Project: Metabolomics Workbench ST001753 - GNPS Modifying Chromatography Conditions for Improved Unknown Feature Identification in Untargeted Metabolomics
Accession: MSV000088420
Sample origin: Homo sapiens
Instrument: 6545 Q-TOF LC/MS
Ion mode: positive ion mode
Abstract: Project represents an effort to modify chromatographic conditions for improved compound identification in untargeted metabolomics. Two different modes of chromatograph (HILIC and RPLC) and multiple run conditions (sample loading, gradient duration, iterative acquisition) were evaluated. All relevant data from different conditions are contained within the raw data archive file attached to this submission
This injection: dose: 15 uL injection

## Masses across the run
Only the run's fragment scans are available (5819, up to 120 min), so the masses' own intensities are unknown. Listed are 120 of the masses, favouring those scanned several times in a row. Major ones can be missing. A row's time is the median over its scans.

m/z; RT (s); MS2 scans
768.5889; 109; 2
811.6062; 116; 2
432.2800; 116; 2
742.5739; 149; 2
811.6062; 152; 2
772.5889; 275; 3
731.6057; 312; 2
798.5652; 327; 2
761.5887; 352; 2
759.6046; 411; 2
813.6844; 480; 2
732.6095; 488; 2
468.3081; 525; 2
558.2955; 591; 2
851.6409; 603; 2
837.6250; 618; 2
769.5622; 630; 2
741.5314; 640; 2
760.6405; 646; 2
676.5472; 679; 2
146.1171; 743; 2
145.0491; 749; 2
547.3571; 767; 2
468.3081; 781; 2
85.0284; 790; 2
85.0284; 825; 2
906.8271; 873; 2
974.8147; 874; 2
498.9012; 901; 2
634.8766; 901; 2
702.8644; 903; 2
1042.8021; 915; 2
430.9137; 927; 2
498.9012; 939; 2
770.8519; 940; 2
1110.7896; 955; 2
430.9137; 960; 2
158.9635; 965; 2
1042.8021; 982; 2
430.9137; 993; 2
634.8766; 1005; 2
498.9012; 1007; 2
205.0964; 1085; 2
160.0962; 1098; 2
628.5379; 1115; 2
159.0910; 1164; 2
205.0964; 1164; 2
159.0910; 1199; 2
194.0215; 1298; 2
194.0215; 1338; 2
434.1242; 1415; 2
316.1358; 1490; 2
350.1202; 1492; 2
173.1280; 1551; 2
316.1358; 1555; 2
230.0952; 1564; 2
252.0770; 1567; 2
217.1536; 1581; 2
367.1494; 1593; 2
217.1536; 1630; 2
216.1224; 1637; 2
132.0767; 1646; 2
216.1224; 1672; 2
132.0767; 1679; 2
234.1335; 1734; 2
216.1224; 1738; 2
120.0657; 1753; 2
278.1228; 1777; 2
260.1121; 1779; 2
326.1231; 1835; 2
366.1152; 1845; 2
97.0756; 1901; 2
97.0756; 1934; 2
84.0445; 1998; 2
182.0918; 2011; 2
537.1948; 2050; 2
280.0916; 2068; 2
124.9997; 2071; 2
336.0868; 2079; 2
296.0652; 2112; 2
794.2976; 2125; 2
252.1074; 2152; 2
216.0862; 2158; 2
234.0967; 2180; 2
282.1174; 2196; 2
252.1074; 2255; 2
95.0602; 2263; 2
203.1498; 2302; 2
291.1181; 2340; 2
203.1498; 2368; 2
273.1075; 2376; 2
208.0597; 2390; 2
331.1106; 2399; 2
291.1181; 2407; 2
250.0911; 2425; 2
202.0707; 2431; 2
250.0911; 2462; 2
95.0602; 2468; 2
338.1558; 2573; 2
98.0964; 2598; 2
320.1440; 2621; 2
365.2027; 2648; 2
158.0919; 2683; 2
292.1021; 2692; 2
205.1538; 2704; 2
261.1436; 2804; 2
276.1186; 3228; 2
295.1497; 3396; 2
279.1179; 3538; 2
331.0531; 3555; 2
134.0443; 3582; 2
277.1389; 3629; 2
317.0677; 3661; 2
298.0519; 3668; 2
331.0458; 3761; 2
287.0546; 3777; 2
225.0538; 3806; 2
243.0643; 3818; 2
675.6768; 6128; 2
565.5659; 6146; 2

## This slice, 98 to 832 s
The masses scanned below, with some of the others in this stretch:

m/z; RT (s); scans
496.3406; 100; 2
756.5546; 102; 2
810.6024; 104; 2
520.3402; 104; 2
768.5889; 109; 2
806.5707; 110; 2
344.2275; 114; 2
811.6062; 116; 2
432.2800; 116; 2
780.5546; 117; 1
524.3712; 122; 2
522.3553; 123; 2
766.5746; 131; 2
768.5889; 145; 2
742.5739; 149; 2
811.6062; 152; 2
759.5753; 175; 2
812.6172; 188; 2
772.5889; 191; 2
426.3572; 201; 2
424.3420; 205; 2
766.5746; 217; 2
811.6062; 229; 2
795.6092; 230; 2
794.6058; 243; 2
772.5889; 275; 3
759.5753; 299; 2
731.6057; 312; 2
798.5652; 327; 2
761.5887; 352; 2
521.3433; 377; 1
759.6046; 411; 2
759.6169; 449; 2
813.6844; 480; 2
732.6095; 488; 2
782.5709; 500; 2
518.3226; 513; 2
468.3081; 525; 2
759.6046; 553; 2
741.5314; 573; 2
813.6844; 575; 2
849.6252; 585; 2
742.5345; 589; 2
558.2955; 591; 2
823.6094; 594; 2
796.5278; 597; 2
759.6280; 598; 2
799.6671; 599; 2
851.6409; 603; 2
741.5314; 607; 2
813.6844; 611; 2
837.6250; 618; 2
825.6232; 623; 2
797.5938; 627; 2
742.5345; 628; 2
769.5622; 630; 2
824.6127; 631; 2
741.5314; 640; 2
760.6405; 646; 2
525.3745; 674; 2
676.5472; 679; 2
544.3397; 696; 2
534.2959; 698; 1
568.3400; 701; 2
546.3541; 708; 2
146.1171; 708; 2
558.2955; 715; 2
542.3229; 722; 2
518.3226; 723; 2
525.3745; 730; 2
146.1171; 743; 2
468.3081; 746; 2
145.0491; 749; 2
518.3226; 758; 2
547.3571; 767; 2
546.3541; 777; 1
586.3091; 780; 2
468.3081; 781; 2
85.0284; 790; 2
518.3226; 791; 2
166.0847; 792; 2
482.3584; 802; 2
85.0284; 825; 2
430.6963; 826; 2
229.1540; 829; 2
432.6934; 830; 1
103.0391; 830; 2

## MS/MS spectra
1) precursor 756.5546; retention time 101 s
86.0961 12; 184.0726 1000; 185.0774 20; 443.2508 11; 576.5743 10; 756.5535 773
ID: [M+H]+ of PC 34:3, C42H78NO8P (rule-based lipid annotation).
Annotated peaks:
756.5535 C42H79NO8P+ precursor
184.0726 C5H15NO4P+

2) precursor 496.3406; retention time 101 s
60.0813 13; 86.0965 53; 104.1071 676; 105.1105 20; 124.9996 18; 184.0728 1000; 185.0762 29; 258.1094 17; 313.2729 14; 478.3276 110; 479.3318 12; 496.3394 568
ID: Level 3: LPC 16:0 | C24H50NO7P | [M+H]+. Branching and the place of the chain on the backbone are not determined.
Annotated peaks:
496.3394 C24H51NO7P+ precursor
478.3276 C24H49NO6P+ (H2O lost)
184.0728 C5H15NO4P+
104.1071 C5H14NO+
86.0965 C5H12N+

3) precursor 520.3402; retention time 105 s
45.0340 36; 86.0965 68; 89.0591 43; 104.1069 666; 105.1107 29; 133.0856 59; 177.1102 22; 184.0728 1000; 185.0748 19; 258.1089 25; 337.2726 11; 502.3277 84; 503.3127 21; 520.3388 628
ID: Level 3: LPC 18:2 | C26H50NO7P | [M+H]+. Double-bond position and branching are not determined.
Annotated peaks:
520.3388 C26H51NO7P+ precursor
502.3277 C26H49NO6P+ (H2O lost)
184.0728 C5H15NO4P+
104.1069 C5H14NO+
86.0965 C5H12N+

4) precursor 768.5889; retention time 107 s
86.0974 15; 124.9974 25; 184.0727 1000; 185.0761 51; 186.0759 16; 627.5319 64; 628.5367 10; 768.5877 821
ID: Level 3: PC O-36:4 | C44H82NO7P | [M+H]+.
Annotated peaks:
768.5877 C44H83NO7P+ precursor
627.5319 C41H71O4+
184.0727 C5H15NO4P+

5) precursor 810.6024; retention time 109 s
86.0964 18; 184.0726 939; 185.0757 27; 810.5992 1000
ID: [M+H]+ of PC 38:4, C46H84NO8P. (p = 0.98).
Annotated peaks:
810.5992 C46H85NO8P+ precursor
184.0726 C5H15NO4P+

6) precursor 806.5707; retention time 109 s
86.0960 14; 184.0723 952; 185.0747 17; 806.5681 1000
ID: [M+H]+ of PC 38:6, C46H80NO8P. (p = 0.94).
Annotated peaks:
806.5681 C46H81NO8P+ precursor
184.0723 C5H15NO4P+

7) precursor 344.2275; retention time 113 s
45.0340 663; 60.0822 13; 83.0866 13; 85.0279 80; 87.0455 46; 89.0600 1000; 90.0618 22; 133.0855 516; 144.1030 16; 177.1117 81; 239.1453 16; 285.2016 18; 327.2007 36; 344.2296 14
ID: Best structure, with high confidence: heptaethylene glycol, OCCOCCOCCOCCOCCOCCOCCO (C14H30O8, [M+NH4]+). (p = 0.95). Likely class: Organooxygen compounds.
Annotated peaks:
344.2296 C14H34NO8+ precursor
177.1117 C8H17O4+
133.0855 C6H13O3+
89.0600 C4H9O2+
85.0279 C4H5O2+
45.0340 C2H5O+
Chance of each structure for C14H30O8 [M+NH4]+:
heptaethylene glycol, OCCOCCOCCOCCOCCOCCOCCO, p=95%
none of these, p=5%

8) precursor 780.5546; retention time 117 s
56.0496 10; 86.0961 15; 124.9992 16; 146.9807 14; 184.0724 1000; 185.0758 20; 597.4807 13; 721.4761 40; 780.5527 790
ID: Ion C44H79NO8P+, likely [M+H]+ of C44H78NO8P; structure open. (p = 1.00). Likely class: Glycerophospholipids.
Annotated peaks:
780.5527 C44H79NO8P+ precursor
721.4761 C41H70O8P+ (C3H9N lost)
184.0724 C5H15NO4P+

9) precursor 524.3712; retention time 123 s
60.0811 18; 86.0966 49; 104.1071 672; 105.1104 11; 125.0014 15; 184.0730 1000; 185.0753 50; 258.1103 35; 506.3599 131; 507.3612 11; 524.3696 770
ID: [M+H]+ of LPC 18:0, C26H54NO7P (rule-based lipid annotation). Branching and the place of the chain on the backbone are not determined.
Annotated peaks:
524.3696 C26H55NO7P+ precursor
506.3599 C26H53NO6P+ (H2O lost)
184.0730 C5H15NO4P+
104.1071 C5H14NO+
86.0966 C5H12N+

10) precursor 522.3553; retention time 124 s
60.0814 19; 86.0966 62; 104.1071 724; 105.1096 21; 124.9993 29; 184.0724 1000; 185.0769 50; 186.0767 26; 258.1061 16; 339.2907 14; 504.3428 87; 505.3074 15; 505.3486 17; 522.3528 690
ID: LPC 18:1, C26H52NO7P, [M+H]+; lysophosphatidylcholine by its class-specific fragments. The chain is known only by its carbons and double bonds.
Annotated peaks:
522.3528 C26H53NO7P+ precursor
504.3428 C26H51NO6P+ (H2O lost)
184.0724 C5H15NO4P+
104.1071 C5H14NO+
86.0966 C5H12N+

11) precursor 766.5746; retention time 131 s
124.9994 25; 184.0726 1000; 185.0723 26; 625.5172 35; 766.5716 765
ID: The ion is C44H81NO7P+. (p = 0.99). Likely class: Glycerophospholipids.
Annotated peaks:
766.5716 C44H81NO7P+ precursor
184.0726 C5H15NO4P+

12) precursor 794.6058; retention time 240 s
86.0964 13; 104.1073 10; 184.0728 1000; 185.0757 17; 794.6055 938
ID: Likely the lipid PC O-38:5 (C46H84NO7P, [M+H]+). (p = 0.86).
Annotated peaks:
794.6055 C46H85NO7P+ precursor
184.0728 C5H15NO4P+

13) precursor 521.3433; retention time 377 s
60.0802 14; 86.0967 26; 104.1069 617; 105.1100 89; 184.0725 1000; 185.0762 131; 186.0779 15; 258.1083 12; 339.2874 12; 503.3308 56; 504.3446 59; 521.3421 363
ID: Likely the lipid LPC 18:2 (C26H50NO7P, [M+H]+). What was isolated is the M+1 isotope of that ion. (p = 0.80)

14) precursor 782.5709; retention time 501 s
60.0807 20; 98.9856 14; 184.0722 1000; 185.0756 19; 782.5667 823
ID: Ion C44H81NO8P+, likely [M+H]+ of C44H80NO8P; structure open. (p = 0.94). Likely class: Glycerophospholipids.
Annotated peaks:
782.5667 C44H81NO8P+ precursor
184.0722 C5H15NO4P+

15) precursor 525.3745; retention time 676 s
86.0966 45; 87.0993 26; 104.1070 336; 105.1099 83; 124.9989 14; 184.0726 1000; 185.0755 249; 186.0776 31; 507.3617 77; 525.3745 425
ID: The ion is C26H55NO7P+. (p = 0.97) Likely class: Glycerophospholipids. What was isolated is the M+1 isotope of that ion.

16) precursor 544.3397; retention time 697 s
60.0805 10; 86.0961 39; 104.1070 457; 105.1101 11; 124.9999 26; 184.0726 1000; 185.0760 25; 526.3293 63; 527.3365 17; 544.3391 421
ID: Tentative composition C26H52NNaO7P+. (p = 0.86). Likely class: Glycerophospholipids. This ion alone may not settle the call.
Annotated peaks:
544.3391 C26H52NNaO7P+ precursor
526.3293 C26H50NNaO6P+ (H2O lost)
104.1070 C5H14NO+

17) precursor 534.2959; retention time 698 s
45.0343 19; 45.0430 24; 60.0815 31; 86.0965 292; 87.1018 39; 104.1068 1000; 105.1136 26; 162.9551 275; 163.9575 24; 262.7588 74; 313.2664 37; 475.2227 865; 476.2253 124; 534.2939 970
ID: Tentatively the lipid LPC 16:0 (C24H50NO7P, [M+K]+). (p = 0.62).
Annotated peaks:
534.2939 C24H50KNO7P+ precursor
475.2227 C21H41KO7P+ (C3H9N lost)
162.9551 C2H5KO4P+
104.1068 C5H14NO+
86.0965 C5H12N+

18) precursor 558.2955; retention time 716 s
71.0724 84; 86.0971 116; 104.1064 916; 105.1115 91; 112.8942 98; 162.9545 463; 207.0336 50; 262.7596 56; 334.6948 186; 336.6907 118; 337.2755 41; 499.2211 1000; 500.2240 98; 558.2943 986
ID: Likely the lipid LPC 18:2 (C26H50NO7P, [M+K]+). (p = 0.77).
Annotated peaks:
558.2943 C26H50KNO7P+ precursor
499.2211 C23H41KO7P+ (C3H9N lost)
162.9545 C2H5KO4P+
104.1064 C5H14NO+
86.0971 C5H12N+

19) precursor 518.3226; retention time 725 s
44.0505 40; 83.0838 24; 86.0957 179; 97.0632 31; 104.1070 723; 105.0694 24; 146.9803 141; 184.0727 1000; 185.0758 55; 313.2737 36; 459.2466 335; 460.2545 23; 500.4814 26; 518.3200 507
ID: Ion C26H49NO7P+, likely [M+H]+ of C26H48NO7P; structure open. (p = 0.86). Likely class: Glycerophospholipids.
Annotated peaks:
518.3200 C26H49NO7P+ precursor
184.0727 C5H15NO4P+
104.1070 C5H14NO+
86.0957 C5H12N+

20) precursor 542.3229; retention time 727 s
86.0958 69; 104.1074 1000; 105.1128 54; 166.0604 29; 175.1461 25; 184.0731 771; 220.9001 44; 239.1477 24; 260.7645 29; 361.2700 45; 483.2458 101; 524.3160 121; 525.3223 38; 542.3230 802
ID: Likely the lipid LPC 20:5 (C28H48NO7P, [M+H]+). (p = 0.80).
Annotated peaks:
542.3230 C28H49NO7P+ precursor
524.3160 C28H47NO6P+ (H2O lost)
184.0731 C5H15NO4P+
104.1074 C5H14NO+
86.0958 C5H12N+

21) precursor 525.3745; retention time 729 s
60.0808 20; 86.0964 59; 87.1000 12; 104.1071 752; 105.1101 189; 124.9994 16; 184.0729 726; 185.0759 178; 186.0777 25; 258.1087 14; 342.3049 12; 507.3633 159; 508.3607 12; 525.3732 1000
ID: The ion is C26H55NO7P+. (p = 0.97) Likely class: Glycerophospholipids. What was isolated is the M+1 isotope of that ion.

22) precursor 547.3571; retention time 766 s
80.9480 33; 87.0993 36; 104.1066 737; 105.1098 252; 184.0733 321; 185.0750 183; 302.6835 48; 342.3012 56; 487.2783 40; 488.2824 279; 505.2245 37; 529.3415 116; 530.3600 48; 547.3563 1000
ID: Tentatively the lipid LPC 20:3 (C28H52NO7P, [M+H]+). What was isolated is the M+1 isotope of that ion. (p = 0.50)

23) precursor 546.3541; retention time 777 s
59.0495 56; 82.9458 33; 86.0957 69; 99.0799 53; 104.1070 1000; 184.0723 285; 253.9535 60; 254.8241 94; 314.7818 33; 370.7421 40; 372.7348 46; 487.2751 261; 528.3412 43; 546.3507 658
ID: Tentative composition C26H54NNaO7P+. (p = 0.67). Likely class: Glycerophospholipids.
Annotated peaks:
546.3507 C26H54NNaO7P+ precursor
528.3412 C26H52NNaO6P+ (H2O lost)
104.1070 C5H14NO+
99.0799 C6H11O+
86.0957 C5H12N+
59.0495 C3H7O+

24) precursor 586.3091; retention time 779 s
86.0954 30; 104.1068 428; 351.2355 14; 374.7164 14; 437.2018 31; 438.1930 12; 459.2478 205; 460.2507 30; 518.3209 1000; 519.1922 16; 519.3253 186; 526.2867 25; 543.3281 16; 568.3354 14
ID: Tentative composition C27H50NNaO9P+. This ion alone may not settle the call. (p = 0.55).
Annotated peaks:
104.1068 C5H14NO+

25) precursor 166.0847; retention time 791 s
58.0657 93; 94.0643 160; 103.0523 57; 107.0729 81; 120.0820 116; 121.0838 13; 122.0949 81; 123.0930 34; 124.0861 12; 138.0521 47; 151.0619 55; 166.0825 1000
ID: Losses from the precursor: CO2 to 122.0949. Low-mass fragments fit 58.0657 C3H8N+. Formula: undetermined. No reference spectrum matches.

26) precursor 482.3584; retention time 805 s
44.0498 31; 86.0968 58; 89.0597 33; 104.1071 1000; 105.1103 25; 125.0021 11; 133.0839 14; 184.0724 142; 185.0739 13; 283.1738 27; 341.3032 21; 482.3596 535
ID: Likely the lipid LPC O-16:0 (C24H52NO6P, [M+H]+). (p = 0.83).
Annotated peaks:
482.3596 C24H53NO6P+ precursor
184.0724 C5H15NO4P+
104.1071 C5H14NO+
86.0968 C5H12N+

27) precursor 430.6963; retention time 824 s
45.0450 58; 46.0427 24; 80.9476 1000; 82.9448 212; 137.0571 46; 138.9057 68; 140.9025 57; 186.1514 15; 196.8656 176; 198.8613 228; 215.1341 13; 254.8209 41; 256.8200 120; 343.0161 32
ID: Reads as inorganic or metal-containing ion. (p = 0.80)

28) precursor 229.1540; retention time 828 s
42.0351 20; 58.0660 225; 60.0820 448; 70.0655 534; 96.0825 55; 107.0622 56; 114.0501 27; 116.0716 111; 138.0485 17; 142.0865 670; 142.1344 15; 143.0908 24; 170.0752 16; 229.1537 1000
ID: [M]+ of C11H21N2O3; best candidate, uncertain: Tmap, CC(C(=O)N1CCCC1C(=O)[O-])[N+](C)(C)C. (p = 0.69). Likely class: Carboxylic acids and derivatives.
Annotated peaks:
229.1537 C11H21N2O3+ precursor
142.0865 C7H12NO2+ (C4H9NO lost)
116.0716 C5H10NO2+ (C6H11NO lost)
70.0655 C4H8N+ (C7H13NO3 lost)
58.0660 C3H8N+ (C8H13NO3 lost)
Chance of each structure for C11H20N2O3 [M]+:
Tmap, CC(C(=O)N1CCCC1C(=O)[O-])[N+](C)(C)C, p=69%
none of these, p=31%

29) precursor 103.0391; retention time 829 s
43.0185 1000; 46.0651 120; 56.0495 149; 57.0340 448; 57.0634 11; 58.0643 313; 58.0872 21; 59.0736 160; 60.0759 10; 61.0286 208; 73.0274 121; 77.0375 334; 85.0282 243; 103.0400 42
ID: [M+H]+ of C4H6O3; best candidate, uncertain: Acetoacetic acid, CC(=O)CC(=O)O. (p = 0.59).
Annotated peaks:
103.0400 C4H7O3+ precursor
85.0282 C4H5O2+ (H2O lost)
73.0274 C3H5O2+ (CH2O lost)
61.0286 C2H5O2+ (C2H2O lost)
57.0340 C3H5O+ (CH2O2 lost)
43.0185 C2H3O+ (C2H4O2 lost)
Chance of each structure for C4H6O3 [M+H]+:
Acetoacetic acid, CC(=O)CC(=O)O, p=59%
none of these, p=41%

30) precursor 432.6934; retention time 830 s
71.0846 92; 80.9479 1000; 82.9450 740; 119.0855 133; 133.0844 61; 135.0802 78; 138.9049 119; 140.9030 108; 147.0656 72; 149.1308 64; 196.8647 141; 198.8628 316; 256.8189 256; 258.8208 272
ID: Reads as inorganic or metal-containing ion. (p = 0.80)

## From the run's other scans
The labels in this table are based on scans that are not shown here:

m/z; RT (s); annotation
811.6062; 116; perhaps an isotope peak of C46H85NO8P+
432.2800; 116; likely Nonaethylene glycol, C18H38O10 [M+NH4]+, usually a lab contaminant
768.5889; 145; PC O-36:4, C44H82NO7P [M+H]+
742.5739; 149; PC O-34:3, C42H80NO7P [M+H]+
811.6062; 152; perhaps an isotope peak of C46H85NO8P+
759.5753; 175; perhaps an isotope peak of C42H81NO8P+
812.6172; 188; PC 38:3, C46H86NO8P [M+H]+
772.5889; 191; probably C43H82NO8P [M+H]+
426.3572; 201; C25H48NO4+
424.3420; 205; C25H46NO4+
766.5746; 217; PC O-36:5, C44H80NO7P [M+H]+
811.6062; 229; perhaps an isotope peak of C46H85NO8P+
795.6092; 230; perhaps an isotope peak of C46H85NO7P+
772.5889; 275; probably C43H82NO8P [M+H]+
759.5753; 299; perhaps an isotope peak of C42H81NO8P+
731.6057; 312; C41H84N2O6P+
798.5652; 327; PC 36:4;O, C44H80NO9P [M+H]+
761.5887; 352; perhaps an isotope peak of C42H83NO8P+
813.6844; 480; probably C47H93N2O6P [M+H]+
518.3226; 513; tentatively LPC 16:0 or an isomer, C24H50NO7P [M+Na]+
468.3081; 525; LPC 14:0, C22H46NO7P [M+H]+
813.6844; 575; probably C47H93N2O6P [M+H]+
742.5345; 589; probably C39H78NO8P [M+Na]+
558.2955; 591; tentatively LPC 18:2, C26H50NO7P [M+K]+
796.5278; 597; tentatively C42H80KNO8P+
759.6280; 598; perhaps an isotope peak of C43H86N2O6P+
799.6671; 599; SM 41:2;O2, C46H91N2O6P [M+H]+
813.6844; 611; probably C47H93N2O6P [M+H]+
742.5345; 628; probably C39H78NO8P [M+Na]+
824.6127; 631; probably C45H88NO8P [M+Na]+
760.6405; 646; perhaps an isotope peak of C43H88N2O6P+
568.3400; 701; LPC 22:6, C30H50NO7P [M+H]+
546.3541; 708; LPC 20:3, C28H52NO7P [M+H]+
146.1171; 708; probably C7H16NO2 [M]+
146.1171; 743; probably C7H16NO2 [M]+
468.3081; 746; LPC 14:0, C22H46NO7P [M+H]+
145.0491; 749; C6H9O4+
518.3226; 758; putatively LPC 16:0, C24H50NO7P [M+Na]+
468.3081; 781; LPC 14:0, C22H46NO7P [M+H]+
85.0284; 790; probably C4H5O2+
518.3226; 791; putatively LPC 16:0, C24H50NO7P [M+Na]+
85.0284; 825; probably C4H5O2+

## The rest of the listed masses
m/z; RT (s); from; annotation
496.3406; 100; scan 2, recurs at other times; LPC 16:0, C24H50NO7P [M+H]+ (perhaps background, or a peak's tail)
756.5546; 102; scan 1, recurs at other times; PC 34:3, C42H78NO8P [M+H]+ (perhaps background, or a peak's tail)
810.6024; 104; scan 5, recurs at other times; PC 38:4, C46H84NO8P [M+H]+ (perhaps background, or a peak's tail)
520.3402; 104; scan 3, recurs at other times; LPC 18:2, C26H50NO7P [M+H]+ (perhaps background, or a peak's tail)
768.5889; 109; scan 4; PC O-36:4, C44H82NO7P [M+H]+
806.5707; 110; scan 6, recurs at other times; PC 38:6, C46H80NO8P [M+H]+ (perhaps background, or a peak's tail)
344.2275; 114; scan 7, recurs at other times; heptaethylene glycol, C14H30O8 [M+NH4]+, usually a lab contaminant (perhaps background, or a peak's tail)
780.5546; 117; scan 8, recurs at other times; probably C44H78NO8P [M+H]+ (perhaps background, or a peak's tail)
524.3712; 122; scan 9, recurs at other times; LPC 18:0, C26H54NO7P [M+H]+ (perhaps background, or a peak's tail)
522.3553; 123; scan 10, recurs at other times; LPC 18:1, C26H52NO7P [M+H]+ (perhaps background, or a peak's tail)
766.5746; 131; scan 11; C44H81NO7P+
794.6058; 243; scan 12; likely PC O-38:5, C46H84NO7P [M+H]+
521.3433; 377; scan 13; perhaps an isotope peak of C26H51NO7P+
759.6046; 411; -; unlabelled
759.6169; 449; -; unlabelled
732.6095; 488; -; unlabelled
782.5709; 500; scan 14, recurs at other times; probably C44H80NO8P [M+H]+ (perhaps background, or a peak's tail)
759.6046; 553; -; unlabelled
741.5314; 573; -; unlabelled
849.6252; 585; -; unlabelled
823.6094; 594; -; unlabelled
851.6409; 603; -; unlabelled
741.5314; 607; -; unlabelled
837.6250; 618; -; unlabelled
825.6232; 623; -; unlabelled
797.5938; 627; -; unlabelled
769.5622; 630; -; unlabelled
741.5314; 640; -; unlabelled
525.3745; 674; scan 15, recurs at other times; perhaps an isotope peak of C26H55NO7P+ (perhaps background, or a peak's tail)
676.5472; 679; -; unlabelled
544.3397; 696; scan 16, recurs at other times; tentatively C26H52NNaO7P+ (perhaps background, or a peak's tail)
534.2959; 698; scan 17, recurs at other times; tentatively LPC 16:0, C24H50NO7P [M+K]+ (perhaps background, or a peak's tail)
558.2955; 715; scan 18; likely LPC 18:2, C26H50NO7P [M+K]+
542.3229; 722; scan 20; likely LPC 20:5, C28H48NO7P [M+H]+
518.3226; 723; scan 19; probably C26H48NO7P [M+H]+
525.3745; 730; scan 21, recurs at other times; perhaps an isotope peak of C26H55NO7P+ (perhaps background, or a peak's tail)
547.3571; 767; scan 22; perhaps an isotope peak of C28H53NO7P+
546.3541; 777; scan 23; tentatively C26H54NNaO7P+
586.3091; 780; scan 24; tentatively C27H50NNaO9P+
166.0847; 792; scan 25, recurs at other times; unlabelled (perhaps background, or a peak's tail)
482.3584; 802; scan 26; likely LPC O-16:0, C24H52NO6P [M+H]+
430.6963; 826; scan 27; probably an inorganic or metal-containing ion
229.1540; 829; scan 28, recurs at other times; tentatively Tmap, C11H21N2O3 [M]+ (perhaps background, or a peak's tail)
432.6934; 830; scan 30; probably an inorganic or metal-containing ion
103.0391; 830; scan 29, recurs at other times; tentatively Acetoacetic acid, C4H6O3 [M+H]+ (perhaps background, or a peak's tail)